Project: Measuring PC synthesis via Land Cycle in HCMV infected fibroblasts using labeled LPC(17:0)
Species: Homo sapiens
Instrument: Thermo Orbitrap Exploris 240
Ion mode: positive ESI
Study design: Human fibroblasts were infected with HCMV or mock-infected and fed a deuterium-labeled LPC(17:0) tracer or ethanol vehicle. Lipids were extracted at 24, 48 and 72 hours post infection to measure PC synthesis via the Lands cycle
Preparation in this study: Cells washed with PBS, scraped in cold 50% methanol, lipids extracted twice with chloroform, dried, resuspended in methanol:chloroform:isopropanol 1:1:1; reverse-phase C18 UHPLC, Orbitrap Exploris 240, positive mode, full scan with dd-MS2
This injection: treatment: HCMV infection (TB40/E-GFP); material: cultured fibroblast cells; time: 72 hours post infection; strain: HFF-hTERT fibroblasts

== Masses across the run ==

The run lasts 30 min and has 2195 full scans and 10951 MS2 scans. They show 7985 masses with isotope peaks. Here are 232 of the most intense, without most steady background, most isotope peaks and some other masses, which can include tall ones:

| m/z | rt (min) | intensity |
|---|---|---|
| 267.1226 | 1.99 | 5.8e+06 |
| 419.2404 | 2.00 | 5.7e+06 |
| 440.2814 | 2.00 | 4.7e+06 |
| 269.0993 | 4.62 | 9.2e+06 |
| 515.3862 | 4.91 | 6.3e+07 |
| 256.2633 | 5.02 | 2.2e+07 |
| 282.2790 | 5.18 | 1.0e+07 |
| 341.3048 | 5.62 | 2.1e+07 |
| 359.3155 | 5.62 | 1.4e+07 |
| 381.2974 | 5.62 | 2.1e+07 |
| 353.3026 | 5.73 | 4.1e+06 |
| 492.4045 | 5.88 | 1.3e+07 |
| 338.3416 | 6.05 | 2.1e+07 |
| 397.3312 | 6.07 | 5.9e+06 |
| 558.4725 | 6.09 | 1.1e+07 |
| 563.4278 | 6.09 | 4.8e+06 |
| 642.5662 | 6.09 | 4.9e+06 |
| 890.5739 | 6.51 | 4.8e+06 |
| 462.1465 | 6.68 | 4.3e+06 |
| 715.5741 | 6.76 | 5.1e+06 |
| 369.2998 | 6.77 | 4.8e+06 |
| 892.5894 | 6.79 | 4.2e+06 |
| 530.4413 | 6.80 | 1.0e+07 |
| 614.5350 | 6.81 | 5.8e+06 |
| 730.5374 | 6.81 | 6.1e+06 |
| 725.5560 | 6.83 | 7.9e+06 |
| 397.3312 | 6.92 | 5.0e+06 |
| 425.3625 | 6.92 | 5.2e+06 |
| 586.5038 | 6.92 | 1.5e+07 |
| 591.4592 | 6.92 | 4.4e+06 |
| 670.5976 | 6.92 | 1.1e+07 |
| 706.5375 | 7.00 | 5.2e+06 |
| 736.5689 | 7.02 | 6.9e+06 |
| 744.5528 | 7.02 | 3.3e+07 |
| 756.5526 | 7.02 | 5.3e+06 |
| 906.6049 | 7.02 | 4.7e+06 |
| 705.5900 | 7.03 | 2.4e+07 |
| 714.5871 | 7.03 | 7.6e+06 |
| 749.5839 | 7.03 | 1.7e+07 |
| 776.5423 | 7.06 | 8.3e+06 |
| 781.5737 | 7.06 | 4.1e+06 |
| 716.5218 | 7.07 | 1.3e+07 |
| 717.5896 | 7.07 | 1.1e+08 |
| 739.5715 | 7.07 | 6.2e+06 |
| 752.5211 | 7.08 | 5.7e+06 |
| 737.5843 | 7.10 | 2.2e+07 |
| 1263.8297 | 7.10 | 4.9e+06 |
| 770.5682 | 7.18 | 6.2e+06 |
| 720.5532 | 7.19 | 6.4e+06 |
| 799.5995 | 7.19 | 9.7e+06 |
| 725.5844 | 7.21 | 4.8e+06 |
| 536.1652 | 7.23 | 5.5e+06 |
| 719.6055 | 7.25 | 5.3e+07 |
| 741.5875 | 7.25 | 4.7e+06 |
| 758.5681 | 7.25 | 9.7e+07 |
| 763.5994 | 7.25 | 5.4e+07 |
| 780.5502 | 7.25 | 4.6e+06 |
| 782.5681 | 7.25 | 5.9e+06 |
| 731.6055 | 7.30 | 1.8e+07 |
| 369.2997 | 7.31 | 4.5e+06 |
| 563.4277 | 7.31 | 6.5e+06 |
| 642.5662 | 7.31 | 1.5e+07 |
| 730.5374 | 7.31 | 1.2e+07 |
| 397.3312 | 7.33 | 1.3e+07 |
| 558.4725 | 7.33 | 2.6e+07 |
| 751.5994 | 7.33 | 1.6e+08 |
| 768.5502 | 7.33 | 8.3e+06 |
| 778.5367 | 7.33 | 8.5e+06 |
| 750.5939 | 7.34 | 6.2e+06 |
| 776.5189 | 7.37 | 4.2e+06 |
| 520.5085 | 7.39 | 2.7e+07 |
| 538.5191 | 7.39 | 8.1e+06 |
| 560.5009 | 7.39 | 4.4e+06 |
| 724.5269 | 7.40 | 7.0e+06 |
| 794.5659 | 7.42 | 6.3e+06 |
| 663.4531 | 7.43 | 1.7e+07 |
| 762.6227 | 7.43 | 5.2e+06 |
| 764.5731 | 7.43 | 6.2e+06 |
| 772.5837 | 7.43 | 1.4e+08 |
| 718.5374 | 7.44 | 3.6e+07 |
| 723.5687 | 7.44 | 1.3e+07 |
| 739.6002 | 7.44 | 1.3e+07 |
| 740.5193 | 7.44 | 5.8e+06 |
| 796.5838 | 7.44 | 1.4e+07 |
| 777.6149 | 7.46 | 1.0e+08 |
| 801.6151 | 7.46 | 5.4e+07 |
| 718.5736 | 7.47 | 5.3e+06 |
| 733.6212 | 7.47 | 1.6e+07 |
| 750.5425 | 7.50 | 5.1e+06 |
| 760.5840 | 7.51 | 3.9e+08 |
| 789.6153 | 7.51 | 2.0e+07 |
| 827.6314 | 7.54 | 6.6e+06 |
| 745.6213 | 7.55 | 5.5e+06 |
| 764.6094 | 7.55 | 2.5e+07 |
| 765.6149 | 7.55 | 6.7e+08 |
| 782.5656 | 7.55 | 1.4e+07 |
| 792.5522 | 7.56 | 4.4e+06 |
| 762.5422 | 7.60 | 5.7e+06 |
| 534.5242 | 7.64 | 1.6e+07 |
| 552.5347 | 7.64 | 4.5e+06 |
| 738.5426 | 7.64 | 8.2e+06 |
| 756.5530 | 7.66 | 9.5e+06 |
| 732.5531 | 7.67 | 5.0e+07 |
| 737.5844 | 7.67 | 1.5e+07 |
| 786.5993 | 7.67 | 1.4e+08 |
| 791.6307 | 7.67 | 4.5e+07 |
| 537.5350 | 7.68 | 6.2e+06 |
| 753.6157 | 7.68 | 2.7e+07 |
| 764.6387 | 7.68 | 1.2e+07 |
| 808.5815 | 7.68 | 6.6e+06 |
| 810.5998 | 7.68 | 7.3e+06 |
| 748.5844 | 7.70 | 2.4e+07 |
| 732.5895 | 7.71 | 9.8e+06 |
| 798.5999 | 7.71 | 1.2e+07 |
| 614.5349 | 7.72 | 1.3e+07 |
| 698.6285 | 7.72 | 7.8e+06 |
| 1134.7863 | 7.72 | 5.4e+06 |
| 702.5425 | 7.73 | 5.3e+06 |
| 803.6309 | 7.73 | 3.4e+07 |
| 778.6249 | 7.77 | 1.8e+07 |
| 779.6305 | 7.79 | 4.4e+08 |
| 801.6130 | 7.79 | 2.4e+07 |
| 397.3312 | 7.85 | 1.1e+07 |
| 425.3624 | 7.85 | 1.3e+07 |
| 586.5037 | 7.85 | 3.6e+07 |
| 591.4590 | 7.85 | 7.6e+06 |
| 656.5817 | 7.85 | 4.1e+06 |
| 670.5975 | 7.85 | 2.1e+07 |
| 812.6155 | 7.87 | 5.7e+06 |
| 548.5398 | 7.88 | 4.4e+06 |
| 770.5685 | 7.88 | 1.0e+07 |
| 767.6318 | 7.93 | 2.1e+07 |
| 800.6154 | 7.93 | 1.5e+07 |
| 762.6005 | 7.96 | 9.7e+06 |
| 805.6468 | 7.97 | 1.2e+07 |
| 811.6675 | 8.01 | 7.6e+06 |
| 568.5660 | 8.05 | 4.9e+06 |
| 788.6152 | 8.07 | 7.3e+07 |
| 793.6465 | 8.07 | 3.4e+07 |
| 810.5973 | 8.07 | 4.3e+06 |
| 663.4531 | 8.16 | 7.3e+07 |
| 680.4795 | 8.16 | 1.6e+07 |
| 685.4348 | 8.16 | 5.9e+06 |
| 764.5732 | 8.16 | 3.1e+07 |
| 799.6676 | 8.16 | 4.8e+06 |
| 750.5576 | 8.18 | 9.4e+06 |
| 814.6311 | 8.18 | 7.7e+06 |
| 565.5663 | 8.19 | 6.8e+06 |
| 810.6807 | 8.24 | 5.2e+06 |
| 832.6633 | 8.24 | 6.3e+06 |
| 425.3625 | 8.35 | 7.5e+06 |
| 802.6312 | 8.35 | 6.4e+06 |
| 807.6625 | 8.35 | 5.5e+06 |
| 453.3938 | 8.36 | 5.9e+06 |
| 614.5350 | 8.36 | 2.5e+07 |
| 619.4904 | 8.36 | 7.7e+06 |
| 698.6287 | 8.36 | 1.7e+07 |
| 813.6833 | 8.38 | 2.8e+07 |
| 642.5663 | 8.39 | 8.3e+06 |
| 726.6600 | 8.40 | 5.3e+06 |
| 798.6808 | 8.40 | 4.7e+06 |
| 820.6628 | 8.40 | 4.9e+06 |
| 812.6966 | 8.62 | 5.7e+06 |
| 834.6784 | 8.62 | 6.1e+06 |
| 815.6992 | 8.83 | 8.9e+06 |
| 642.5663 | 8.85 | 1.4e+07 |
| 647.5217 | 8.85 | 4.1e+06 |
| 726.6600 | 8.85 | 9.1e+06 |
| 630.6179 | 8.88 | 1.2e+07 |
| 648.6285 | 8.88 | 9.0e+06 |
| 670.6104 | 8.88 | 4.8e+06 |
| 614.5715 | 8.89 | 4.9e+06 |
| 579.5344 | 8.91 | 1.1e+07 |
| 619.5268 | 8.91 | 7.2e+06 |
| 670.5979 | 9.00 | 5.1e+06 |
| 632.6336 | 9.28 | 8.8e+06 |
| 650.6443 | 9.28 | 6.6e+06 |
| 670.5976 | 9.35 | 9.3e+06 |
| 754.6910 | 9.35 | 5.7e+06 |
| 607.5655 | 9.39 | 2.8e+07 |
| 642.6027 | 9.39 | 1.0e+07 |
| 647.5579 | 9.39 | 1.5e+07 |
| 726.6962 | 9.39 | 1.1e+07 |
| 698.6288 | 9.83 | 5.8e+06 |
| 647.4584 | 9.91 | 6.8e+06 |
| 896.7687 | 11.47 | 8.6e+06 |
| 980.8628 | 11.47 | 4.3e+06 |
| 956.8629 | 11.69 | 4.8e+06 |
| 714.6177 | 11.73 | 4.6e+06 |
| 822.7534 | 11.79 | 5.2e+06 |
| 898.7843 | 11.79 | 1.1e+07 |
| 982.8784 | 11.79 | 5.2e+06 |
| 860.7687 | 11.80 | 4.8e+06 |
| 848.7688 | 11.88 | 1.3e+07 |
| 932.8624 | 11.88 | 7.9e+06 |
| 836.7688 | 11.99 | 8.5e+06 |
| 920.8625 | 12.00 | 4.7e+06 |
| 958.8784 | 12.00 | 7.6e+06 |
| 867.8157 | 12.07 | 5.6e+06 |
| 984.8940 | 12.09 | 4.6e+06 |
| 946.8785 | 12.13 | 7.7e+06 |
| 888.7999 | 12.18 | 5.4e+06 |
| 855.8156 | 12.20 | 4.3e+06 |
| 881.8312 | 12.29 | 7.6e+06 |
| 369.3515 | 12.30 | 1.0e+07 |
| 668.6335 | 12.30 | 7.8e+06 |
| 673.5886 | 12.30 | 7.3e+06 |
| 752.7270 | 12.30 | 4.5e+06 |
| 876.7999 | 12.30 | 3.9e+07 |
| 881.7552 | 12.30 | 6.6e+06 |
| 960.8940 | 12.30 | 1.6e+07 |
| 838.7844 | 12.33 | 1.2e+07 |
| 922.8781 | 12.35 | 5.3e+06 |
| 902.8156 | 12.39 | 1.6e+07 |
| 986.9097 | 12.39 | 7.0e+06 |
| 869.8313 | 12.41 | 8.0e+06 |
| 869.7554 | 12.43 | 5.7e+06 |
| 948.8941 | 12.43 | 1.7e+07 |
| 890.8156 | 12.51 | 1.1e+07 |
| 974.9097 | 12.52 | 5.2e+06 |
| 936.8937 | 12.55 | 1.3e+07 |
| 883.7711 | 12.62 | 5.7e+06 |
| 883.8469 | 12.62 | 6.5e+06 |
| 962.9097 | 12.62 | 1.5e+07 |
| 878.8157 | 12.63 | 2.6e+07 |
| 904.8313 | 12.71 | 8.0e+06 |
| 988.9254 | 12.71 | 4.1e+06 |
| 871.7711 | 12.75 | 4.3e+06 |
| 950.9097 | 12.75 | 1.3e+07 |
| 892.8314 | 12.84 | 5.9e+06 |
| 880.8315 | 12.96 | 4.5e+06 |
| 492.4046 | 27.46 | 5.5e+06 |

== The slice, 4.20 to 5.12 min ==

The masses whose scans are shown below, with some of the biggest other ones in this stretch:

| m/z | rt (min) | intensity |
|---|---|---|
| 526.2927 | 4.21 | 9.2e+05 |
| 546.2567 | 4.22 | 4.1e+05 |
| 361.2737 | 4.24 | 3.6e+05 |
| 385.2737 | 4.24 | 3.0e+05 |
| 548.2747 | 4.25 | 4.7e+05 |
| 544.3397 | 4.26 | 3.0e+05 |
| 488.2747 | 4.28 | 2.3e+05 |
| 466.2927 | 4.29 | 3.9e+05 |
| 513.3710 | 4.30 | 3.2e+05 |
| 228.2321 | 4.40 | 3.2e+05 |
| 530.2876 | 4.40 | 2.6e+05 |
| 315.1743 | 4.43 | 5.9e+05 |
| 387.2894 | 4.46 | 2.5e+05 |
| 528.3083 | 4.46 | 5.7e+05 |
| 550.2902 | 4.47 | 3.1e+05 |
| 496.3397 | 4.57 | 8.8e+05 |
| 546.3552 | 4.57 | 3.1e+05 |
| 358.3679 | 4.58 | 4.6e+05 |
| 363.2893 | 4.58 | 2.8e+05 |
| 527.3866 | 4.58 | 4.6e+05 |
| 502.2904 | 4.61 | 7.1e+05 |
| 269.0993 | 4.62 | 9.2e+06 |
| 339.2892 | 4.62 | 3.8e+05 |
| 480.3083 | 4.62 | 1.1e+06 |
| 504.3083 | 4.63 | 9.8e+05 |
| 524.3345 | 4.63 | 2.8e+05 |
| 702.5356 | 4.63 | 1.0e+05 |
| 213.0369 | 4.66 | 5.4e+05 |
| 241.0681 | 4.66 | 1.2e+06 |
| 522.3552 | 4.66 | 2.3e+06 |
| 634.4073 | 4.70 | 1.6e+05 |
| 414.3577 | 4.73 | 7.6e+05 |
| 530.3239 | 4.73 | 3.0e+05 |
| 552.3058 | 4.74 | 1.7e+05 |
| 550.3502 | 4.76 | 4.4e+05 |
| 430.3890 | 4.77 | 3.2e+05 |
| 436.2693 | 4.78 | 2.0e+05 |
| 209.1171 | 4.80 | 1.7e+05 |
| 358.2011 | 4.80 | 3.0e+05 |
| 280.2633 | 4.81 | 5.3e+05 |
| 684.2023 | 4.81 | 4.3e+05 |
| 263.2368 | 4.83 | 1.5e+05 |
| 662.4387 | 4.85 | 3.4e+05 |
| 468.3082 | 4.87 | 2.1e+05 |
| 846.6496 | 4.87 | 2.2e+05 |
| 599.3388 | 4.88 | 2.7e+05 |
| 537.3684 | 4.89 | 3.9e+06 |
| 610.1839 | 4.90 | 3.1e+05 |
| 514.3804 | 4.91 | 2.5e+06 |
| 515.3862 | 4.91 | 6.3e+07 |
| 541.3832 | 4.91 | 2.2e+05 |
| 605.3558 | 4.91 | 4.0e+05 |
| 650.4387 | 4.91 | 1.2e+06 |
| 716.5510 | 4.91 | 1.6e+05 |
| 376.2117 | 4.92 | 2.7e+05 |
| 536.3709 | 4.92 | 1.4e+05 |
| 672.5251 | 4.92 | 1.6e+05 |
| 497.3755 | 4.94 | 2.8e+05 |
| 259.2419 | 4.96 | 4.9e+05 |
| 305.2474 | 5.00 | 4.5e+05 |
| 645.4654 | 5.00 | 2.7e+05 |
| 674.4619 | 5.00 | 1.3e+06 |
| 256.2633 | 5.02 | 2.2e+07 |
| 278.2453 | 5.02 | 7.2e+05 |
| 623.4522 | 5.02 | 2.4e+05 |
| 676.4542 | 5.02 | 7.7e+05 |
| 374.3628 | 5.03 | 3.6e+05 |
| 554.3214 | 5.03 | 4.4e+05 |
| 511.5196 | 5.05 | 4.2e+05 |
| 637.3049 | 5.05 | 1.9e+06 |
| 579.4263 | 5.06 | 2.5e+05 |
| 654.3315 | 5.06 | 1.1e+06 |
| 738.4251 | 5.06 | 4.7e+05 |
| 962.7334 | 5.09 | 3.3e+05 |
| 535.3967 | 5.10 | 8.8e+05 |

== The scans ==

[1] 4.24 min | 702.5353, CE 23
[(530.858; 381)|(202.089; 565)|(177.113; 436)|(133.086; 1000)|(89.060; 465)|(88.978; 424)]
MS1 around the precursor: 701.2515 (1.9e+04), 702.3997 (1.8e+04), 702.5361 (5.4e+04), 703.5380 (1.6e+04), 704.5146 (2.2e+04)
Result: C35H76NO12+; most likely C35H72O12 as [M+NH4]+. No structure assigned.

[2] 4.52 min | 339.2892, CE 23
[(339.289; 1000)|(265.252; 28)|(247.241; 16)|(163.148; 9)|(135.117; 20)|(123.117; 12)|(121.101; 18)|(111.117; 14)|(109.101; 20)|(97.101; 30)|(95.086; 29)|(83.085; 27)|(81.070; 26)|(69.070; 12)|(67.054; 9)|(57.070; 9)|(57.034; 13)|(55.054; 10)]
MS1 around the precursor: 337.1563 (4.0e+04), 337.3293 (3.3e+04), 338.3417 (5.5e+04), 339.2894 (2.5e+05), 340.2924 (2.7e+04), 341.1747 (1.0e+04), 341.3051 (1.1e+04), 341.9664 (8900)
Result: Composition C21H39O3+; not identified further. Likely class: Glycerolipids.
Peaks: 339.289 precursor; 265.252 C18H33O+ (C3H6O2 lost); 247.241 C18H31+ (C3H8O3 lost); 163.148 C12H19+ (C9H20O3 lost); 135.117 C10H15+; 123.117 C9H15+; 121.101 C9H13+; 111.117 C8H15+; 109.101 C8H13+; 97.101 C7H13+; 95.086 C7H11+; 83.085 C6H11+; 81.070 C6H9+; 69.070 C5H9+; 67.054 C5H7+; 57.070 C4H9+; 57.034 C3H5O+; 55.054 C4H7+

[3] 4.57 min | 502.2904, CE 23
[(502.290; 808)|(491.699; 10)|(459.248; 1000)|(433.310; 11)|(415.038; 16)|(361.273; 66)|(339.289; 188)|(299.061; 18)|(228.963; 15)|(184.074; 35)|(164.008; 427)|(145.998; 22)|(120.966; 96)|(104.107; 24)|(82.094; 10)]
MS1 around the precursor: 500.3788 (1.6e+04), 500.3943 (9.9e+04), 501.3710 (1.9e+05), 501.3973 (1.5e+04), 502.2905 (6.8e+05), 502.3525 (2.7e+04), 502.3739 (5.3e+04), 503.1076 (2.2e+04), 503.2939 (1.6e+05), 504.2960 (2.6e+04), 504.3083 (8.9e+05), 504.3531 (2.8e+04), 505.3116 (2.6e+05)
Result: Tentative: LPE 18:1 (C23H46NO7P, [M+Na]+). Double-bond position and branching are not determined. Belongs to lysophosphatidylethanolamine.
Peaks: 502.290 precursor; 459.248 C21H41NaO7P+ (C2H5N lost); 339.289 C21H39O3+ (C2H7NNaO4P lost); 164.008 C2H8NNaO4P+; 145.998 C2H6NNaO3P+

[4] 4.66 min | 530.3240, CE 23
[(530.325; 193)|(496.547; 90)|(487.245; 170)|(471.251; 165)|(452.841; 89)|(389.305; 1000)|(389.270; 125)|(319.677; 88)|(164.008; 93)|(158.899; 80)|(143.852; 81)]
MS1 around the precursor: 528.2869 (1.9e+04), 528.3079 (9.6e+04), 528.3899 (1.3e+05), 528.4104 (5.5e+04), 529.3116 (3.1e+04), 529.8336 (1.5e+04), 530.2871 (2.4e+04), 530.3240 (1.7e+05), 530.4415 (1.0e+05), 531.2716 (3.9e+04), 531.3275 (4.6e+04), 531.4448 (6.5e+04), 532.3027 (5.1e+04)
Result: Level 3: LPE 22:4 | C27H48NO7P | [M+H]+.
Peaks: 530.325 precursor; 471.251 C24H40O7P+ (C3H9N lost); 389.305 C25H41O3+ (C2H8NO4P lost)

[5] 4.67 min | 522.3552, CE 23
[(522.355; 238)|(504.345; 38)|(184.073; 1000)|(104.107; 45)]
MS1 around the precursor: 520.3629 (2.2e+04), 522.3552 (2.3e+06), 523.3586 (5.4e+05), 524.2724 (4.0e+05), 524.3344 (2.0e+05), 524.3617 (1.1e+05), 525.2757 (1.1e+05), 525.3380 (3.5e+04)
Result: Composition C26H53NO7P+; not identified further. Likely class: Glycerophospholipids.
Peaks: 522.355 precursor; 184.073 C5H15NO4P+; 104.107 C5H14NO+

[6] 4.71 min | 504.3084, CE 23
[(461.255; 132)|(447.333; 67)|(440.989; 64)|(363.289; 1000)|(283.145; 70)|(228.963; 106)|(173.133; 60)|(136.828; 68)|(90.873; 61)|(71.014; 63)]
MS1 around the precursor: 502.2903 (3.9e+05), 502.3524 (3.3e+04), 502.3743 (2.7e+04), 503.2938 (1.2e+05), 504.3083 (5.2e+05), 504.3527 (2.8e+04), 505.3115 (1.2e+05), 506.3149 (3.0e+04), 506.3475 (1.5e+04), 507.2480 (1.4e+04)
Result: Fragments are those of a lysophosphatidylethanolamine. Mass fits LPE 20:3, C25H46NO7P, as [M+H]+. The chain is known only by its carbons and double bonds.
Peaks: 461.255 C22H40NO7P+•; 363.289 C23H39O3+ (C2H8NO4P lost); 283.145 C15H24O3P+; 173.133 C13H17+; 71.014 C3H3O2+

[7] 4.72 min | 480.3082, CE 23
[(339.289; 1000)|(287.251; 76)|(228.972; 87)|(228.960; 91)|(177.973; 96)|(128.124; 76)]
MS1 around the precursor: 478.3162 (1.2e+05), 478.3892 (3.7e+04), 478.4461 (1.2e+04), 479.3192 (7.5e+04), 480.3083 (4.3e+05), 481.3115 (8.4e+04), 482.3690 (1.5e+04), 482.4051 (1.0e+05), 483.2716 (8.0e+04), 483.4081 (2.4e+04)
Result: Comes out with scan 3, and together they fit one molecule, C23H46NO7P, as [M+Na]+ there and [M+H]+ here. Lipid: LPE 18:1 (C23H46NO7P, [M+H]+).
Peaks: 339.289 C21H39O3+ (C2H8NO4P lost)

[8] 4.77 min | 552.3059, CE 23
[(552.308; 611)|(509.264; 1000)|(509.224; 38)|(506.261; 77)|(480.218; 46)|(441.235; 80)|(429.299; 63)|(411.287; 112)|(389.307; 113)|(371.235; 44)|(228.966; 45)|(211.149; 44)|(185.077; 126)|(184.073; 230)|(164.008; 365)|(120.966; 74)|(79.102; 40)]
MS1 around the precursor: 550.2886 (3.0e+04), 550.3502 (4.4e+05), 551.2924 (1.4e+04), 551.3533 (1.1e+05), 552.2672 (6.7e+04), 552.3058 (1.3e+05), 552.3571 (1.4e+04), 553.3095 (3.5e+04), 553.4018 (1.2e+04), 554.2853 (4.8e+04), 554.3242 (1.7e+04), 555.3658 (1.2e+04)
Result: Appears at about the same time as scan 4, and the two masses fit one molecule, C27H48NO7P, as [M+H]+ there and [M+Na]+ here. That would make the ion C27H48NNaO7P+.
Peaks: 552.308 precursor; 509.264 C25H43NaO7P+ (C2H5N lost); 211.149 C16H19+; 164.008 C2H8NNaO4P+

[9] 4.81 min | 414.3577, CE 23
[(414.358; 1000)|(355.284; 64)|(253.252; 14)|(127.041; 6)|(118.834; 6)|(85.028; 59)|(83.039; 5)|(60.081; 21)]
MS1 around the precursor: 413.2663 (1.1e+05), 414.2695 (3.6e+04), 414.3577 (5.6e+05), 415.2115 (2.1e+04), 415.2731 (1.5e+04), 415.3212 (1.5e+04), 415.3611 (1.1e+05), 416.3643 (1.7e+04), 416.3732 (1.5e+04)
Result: Level 3: CAR 17:0 | C24H47NO4 | [M+H]+.
Peaks: 414.358 precursor; 355.284 C21H39O4+ (C3H9N lost); 253.252 C17H33O+ (C7H15NO3 lost); 85.028 C4H5O2+; 60.081 C3H10N+

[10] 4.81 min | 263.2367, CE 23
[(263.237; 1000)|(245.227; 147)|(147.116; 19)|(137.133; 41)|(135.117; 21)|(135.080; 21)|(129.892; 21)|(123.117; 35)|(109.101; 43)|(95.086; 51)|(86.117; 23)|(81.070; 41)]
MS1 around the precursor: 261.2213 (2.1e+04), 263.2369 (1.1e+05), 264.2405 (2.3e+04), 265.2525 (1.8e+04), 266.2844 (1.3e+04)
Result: Composition C18H31O+; not identified further. Likely class: Fatty Acyls.
Peaks: 263.237 precursor; 245.227 C18H29+ (H2O lost); 147.116 C11H15+ (C7H16O lost); 137.133 C10H17+ (C8H14O lost); 135.117 C10H15+ (C8H16O lost); 135.080 C9H11O+ (C9H20 lost); 123.117 C9H15+ (C9H16O lost); 109.101 C8H13+ (C10H18O lost); 95.086 C7H11+ (C11H20O lost); 81.070 C6H9+ (C12H22O lost)

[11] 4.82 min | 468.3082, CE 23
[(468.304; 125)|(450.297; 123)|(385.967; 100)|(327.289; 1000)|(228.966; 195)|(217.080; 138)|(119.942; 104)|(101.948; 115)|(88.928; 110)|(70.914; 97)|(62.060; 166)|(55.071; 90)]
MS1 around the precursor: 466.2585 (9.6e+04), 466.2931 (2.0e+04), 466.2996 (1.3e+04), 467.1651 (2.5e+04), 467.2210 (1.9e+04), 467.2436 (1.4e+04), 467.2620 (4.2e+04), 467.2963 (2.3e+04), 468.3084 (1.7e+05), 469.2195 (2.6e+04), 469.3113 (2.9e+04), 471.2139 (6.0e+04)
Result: [M+H]+ of LPE 17:0, C22H46NO7P (rule-based lipid annotation).
Peaks: 468.304 precursor; 450.297 C22H45NO6P+ (H2O lost); 327.289 C20H39O3+ (C2H8NO4P lost); 62.060 C2H8NO+

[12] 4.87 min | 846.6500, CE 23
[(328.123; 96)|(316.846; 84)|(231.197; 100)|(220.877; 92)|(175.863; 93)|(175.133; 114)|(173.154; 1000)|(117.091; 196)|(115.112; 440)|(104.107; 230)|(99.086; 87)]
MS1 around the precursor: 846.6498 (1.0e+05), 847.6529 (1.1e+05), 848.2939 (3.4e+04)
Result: No annotation.

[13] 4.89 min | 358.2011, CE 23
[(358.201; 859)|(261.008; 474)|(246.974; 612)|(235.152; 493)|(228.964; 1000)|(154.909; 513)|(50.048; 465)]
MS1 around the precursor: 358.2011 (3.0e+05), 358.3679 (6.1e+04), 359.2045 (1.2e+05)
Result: Ion formula probably C21H28NO4+. A better scan would help confirm this.

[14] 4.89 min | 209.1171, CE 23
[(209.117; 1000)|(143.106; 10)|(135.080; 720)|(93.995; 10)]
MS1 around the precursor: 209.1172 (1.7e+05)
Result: C12H17O3+; most likely C12H16O3 as [M+H]+. No structure assigned.
Peaks: 209.117 precursor; 135.080 C9H11O+ (C3H6O2 lost)
Ranked candidates for C12H16O3 [M+H]+: ethyl 2-(4-methoxyphenyl)propanoate, CCOC(=O)C(C)c1ccc(OC)cc1: 10%; none of these: 90%

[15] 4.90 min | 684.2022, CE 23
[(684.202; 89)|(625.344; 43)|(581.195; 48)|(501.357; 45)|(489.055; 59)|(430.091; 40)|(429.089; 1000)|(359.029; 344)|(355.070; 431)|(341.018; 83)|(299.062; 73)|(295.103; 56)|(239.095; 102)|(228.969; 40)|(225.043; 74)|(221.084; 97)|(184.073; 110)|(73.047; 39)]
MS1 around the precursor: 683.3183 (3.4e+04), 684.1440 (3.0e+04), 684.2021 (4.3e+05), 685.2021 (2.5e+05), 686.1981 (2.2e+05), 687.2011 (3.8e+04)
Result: Likely siloxane background ion.

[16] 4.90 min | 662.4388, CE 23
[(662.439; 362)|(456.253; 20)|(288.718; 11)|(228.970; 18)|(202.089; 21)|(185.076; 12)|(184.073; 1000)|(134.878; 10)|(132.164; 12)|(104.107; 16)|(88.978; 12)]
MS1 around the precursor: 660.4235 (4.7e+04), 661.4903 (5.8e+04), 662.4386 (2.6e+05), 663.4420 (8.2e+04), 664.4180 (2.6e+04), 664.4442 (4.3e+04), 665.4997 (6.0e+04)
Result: C34H65NO9P+; most likely C34H66NO10P as [M+H-H2O]+. No structure assigned. A better scan would help confirm this.
Peaks: 662.439 precursor; 184.073 C5H15NO4P+

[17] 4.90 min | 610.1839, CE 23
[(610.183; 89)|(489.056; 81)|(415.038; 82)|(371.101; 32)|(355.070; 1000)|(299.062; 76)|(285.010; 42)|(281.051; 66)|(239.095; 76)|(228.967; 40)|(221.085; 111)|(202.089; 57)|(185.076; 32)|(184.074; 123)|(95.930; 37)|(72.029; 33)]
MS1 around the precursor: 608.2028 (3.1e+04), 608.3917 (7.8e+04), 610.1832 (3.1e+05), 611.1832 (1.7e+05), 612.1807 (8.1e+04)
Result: Likely siloxane background ion.

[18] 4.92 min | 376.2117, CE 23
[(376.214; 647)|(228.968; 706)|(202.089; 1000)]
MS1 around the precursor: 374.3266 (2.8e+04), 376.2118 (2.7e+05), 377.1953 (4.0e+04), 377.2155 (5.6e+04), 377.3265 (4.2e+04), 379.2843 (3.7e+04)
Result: Ion formula probably C21H30NO5+. A better scan would help confirm this.

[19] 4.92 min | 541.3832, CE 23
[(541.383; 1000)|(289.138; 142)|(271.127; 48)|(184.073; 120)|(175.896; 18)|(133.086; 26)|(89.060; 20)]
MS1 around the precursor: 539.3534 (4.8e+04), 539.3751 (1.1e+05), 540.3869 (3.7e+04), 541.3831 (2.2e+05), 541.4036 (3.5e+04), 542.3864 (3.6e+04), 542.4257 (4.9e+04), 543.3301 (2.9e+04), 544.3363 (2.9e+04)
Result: Not annotated.

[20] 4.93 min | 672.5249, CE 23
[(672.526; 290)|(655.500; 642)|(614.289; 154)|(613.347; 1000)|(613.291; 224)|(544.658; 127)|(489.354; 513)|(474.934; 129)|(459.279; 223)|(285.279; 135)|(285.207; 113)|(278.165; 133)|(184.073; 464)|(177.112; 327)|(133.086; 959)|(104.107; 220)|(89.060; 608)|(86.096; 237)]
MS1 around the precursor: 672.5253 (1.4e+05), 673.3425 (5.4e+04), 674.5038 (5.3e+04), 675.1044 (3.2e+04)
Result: Mass differences fit NH3 to 655.500.

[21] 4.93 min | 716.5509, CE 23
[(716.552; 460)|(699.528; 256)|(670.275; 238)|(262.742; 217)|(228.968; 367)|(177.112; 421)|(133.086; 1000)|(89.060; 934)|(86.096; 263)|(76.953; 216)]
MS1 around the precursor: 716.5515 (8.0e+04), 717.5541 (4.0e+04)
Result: Ion formula probably C36H78NO12+. A better scan would help confirm this.
Peaks: 716.552 precursor; 177.112 C8H17O4+; 133.086 C6H13O3+; 89.060 C4H9O2+

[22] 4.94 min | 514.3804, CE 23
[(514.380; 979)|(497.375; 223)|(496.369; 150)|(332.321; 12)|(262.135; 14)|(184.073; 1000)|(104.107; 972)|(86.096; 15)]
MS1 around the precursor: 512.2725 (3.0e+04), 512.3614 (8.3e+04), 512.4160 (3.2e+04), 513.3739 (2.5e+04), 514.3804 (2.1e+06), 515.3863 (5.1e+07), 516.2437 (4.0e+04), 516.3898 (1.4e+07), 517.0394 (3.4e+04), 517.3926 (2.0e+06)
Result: Mass differences fit H2O to 496.369.

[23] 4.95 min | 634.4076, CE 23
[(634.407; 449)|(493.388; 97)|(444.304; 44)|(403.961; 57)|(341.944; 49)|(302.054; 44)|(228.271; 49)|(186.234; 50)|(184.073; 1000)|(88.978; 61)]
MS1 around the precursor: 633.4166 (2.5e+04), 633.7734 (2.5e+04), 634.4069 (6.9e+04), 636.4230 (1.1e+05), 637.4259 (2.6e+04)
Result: Ion formula probably C32H61NO9P+. Likely class: Glycerophospholipids.
Peaks: 634.407 precursor; 493.388 C30H53O5+ (C2H8NO4P lost); 184.073 C5H15NO4P+

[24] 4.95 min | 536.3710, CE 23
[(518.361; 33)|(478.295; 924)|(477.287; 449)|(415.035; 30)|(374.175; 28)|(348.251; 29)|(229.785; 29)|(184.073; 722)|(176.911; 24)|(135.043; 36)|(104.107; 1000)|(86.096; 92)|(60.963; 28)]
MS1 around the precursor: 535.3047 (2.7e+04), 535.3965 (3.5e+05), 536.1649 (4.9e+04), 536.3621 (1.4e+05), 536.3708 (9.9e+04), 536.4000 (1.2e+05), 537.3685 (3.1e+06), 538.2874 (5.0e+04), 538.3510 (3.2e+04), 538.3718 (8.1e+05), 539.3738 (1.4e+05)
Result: A weak lead: LPC 19:1, C27H54NO7P, [M+H]+. A better scan would help confirm this. The spectrum may be mixed.
Peaks: 184.073 C5H15NO4P+; 104.107 C5H14NO+; 86.096 C5H12N+

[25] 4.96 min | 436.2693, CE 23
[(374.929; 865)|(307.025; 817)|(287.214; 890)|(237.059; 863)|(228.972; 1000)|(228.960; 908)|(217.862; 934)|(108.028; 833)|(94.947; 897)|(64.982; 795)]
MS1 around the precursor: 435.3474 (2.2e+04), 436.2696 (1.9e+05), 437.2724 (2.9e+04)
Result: Ion formula probably C24H38NO6+. A better scan would help confirm this. Some main peaks are unassigned, so the spectrum may be mixed.

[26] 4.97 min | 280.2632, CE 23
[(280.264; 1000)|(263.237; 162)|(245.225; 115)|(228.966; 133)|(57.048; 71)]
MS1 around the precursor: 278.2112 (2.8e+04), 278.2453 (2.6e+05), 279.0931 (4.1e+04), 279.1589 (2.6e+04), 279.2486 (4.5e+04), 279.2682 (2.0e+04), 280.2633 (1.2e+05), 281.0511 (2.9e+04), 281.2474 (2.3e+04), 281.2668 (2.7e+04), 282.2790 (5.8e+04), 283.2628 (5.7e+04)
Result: Composition C18H34NO+; not identified further.

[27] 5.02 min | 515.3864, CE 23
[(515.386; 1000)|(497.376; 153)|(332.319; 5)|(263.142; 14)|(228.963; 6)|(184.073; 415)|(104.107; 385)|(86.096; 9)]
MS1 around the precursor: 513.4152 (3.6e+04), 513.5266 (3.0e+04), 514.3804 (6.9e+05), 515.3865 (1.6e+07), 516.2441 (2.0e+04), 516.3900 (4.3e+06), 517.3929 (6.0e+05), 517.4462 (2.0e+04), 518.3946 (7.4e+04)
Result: Mass differences fit H2O to 497.376. Tentative formulas, best first: C28H55N2O4S+ 0.39.

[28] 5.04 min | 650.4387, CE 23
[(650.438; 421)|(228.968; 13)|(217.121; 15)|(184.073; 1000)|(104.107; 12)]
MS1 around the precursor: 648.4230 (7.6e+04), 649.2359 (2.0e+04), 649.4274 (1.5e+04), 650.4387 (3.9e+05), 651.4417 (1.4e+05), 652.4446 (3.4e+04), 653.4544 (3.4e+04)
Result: Composition C33H65NO9P+; not identified further. Likely class: Glycerophospholipids.
Peaks: 650.438 precursor; 184.073 C5H15NO4P+

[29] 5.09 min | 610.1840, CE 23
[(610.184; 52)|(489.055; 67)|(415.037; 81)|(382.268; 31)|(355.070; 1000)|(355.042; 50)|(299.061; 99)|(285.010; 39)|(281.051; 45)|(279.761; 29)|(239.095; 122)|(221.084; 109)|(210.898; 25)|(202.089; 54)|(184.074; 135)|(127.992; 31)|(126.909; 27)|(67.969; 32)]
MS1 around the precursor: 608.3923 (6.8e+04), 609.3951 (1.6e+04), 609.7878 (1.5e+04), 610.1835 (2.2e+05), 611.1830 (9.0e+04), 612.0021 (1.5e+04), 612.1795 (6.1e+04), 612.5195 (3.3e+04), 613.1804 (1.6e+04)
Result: Likely siloxane background ion.

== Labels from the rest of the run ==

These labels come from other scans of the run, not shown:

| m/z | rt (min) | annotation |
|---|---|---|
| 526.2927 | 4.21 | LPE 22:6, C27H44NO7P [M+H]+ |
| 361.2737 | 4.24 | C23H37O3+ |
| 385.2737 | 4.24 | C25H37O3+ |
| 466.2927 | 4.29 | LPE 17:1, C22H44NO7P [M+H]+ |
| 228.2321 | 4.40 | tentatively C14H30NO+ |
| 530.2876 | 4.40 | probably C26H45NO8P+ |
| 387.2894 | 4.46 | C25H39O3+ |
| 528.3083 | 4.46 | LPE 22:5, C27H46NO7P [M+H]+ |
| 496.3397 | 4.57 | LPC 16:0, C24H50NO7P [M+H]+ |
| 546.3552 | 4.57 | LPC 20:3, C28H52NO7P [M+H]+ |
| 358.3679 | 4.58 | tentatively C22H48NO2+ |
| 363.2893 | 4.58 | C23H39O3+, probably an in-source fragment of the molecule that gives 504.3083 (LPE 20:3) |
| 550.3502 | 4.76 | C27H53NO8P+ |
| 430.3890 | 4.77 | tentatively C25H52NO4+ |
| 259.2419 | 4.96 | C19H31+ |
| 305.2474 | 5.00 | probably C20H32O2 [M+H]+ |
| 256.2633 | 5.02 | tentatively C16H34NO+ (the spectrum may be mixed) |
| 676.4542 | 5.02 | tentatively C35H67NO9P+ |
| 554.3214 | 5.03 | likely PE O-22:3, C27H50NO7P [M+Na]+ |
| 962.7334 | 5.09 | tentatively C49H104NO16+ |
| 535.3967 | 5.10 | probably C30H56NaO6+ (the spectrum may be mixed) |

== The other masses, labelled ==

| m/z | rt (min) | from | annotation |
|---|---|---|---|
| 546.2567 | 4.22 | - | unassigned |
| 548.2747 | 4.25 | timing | probably [M+Na]+ of the molecule that gives 526.2927 (LPE 22:6) |
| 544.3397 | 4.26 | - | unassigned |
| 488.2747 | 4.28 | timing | probably [M+Na]+ of the molecule that gives 466.2927 (LPE 17:1) |
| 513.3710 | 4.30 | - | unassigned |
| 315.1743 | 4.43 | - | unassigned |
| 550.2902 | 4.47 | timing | probably [M+Na]+ of the molecule that gives 528.3083 (LPE 22:5) |
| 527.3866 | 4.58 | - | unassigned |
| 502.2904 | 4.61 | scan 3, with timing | probably [M+Na]+ of the molecule that gives 480.3083 (LPE 18:1) |
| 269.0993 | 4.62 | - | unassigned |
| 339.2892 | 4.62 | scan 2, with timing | C21H39O3+, probably an in-source fragment of the molecule that gives 480.3083 (LPE 18:1) |
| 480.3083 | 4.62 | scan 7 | LPE 18:1, C23H46NO7P [M+H]+ |
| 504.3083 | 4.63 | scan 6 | LPE 20:3, C25H46NO7P [M+H]+ |
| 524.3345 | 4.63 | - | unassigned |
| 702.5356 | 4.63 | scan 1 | probably C35H72O12 [M+NH4]+ |
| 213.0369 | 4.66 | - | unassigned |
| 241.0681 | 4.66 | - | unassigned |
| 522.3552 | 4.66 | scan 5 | C26H53NO7P+ |
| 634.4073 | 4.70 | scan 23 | tentatively C32H61NO9P+ |
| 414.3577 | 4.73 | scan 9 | CAR 17:0, C24H47NO4 [M+H]+ |
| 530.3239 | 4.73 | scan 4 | LPE 22:4, C27H48NO7P [M+H]+ |
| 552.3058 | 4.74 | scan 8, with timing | probably [M+Na]+ of the molecule that gives 530.3239 (LPE 22:4) |
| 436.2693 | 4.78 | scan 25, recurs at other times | tentatively C24H38NO6+ (the spectrum may be mixed) (perhaps background, or a peak's tail) |
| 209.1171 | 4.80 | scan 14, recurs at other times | probably C12H16O3 [M+H]+ (perhaps background, or a peak's tail) |
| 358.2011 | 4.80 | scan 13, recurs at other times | tentatively C21H28NO4+ (perhaps background, or a peak's tail) |
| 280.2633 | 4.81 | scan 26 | probably C18H34NO+ |
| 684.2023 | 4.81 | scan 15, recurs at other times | probably a siloxane background ion (perhaps background, or a peak's tail) |
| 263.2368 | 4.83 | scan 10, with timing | C18H31O+, probably an in-source fragment of the molecule that gives 280.2633 (C18H34NO+) |
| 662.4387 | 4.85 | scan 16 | probably C34H66NO10P [M+H-H2O]+ |
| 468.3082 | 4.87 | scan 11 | LPE 17:0, C22H46NO7P [M+H]+ |
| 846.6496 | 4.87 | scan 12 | unassigned |
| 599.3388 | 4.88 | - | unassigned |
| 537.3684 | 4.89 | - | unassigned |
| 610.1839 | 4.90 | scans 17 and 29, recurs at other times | probably a siloxane background ion (perhaps background, or a peak's tail) |
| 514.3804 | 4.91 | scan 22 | unassigned |
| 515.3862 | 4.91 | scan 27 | unassigned |
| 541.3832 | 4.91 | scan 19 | unassigned |
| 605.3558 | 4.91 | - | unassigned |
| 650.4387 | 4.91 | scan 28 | C33H65NO9P+ |
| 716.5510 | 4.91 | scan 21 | tentatively C36H78NO12+ |
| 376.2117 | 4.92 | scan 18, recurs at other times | tentatively C21H30NO5+ (perhaps background, or a peak's tail) |
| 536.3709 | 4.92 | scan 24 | tentatively LPC 19:1, C27H54NO7P [M+H]+ (the spectrum may be mixed) |
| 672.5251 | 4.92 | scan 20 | unassigned |
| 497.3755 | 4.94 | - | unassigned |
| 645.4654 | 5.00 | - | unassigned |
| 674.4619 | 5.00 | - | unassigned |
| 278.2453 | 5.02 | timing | probably [M+Na]+ of the molecule that gives 256.2633 (tentatively C16H33NO) |
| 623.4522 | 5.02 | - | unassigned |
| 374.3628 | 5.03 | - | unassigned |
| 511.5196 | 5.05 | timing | probably [2M+H]+ of the molecule that gives 256.2633 (tentatively C16H33NO) |
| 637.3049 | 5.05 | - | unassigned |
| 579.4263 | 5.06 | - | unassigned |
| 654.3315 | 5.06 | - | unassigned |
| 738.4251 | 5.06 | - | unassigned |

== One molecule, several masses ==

- At 4.21 min, 2 masses probably come from one molecule, LPE 22:6 (C27H44NO7P): 526.2927 [M+H]+ and 548.2747 [M+Na]+.
- At 4.29 min, 2 masses probably come from one molecule, LPE 17:1 (C22H44NO7P): 466.2927 [M+H]+ and 488.2747 [M+Na]+.
- At 4.46 min, 2 masses probably come from one molecule, LPE 22:5 (C27H46NO7P): 528.3083 [M+H]+ and 550.2902 [M+Na]+.
- At 4.62 min, 3 masses probably come from one molecule, LPE 18:1 (C23H46NO7P): 480.3083 [M+H]+, 502.2904 [M+Na]+ and 339.2892 fragment.
- At 4.63 min, 2 masses probably come from one molecule, LPE 20:3 (C25H46NO7P): 504.3083 [M+H]+ and 363.2893 fragment.
- At 4.73 min, 2 masses probably come from one molecule, LPE 22:4 (C27H48NO7P): 530.3239 [M+H]+ and 552.3058 [M+Na]+.
- At 5.02 min, 3 masses probably come from one molecule, C16H33NO: 256.2633 [M+H]+, 278.2453 [M+Na]+ and 511.5196 [2M+H]+.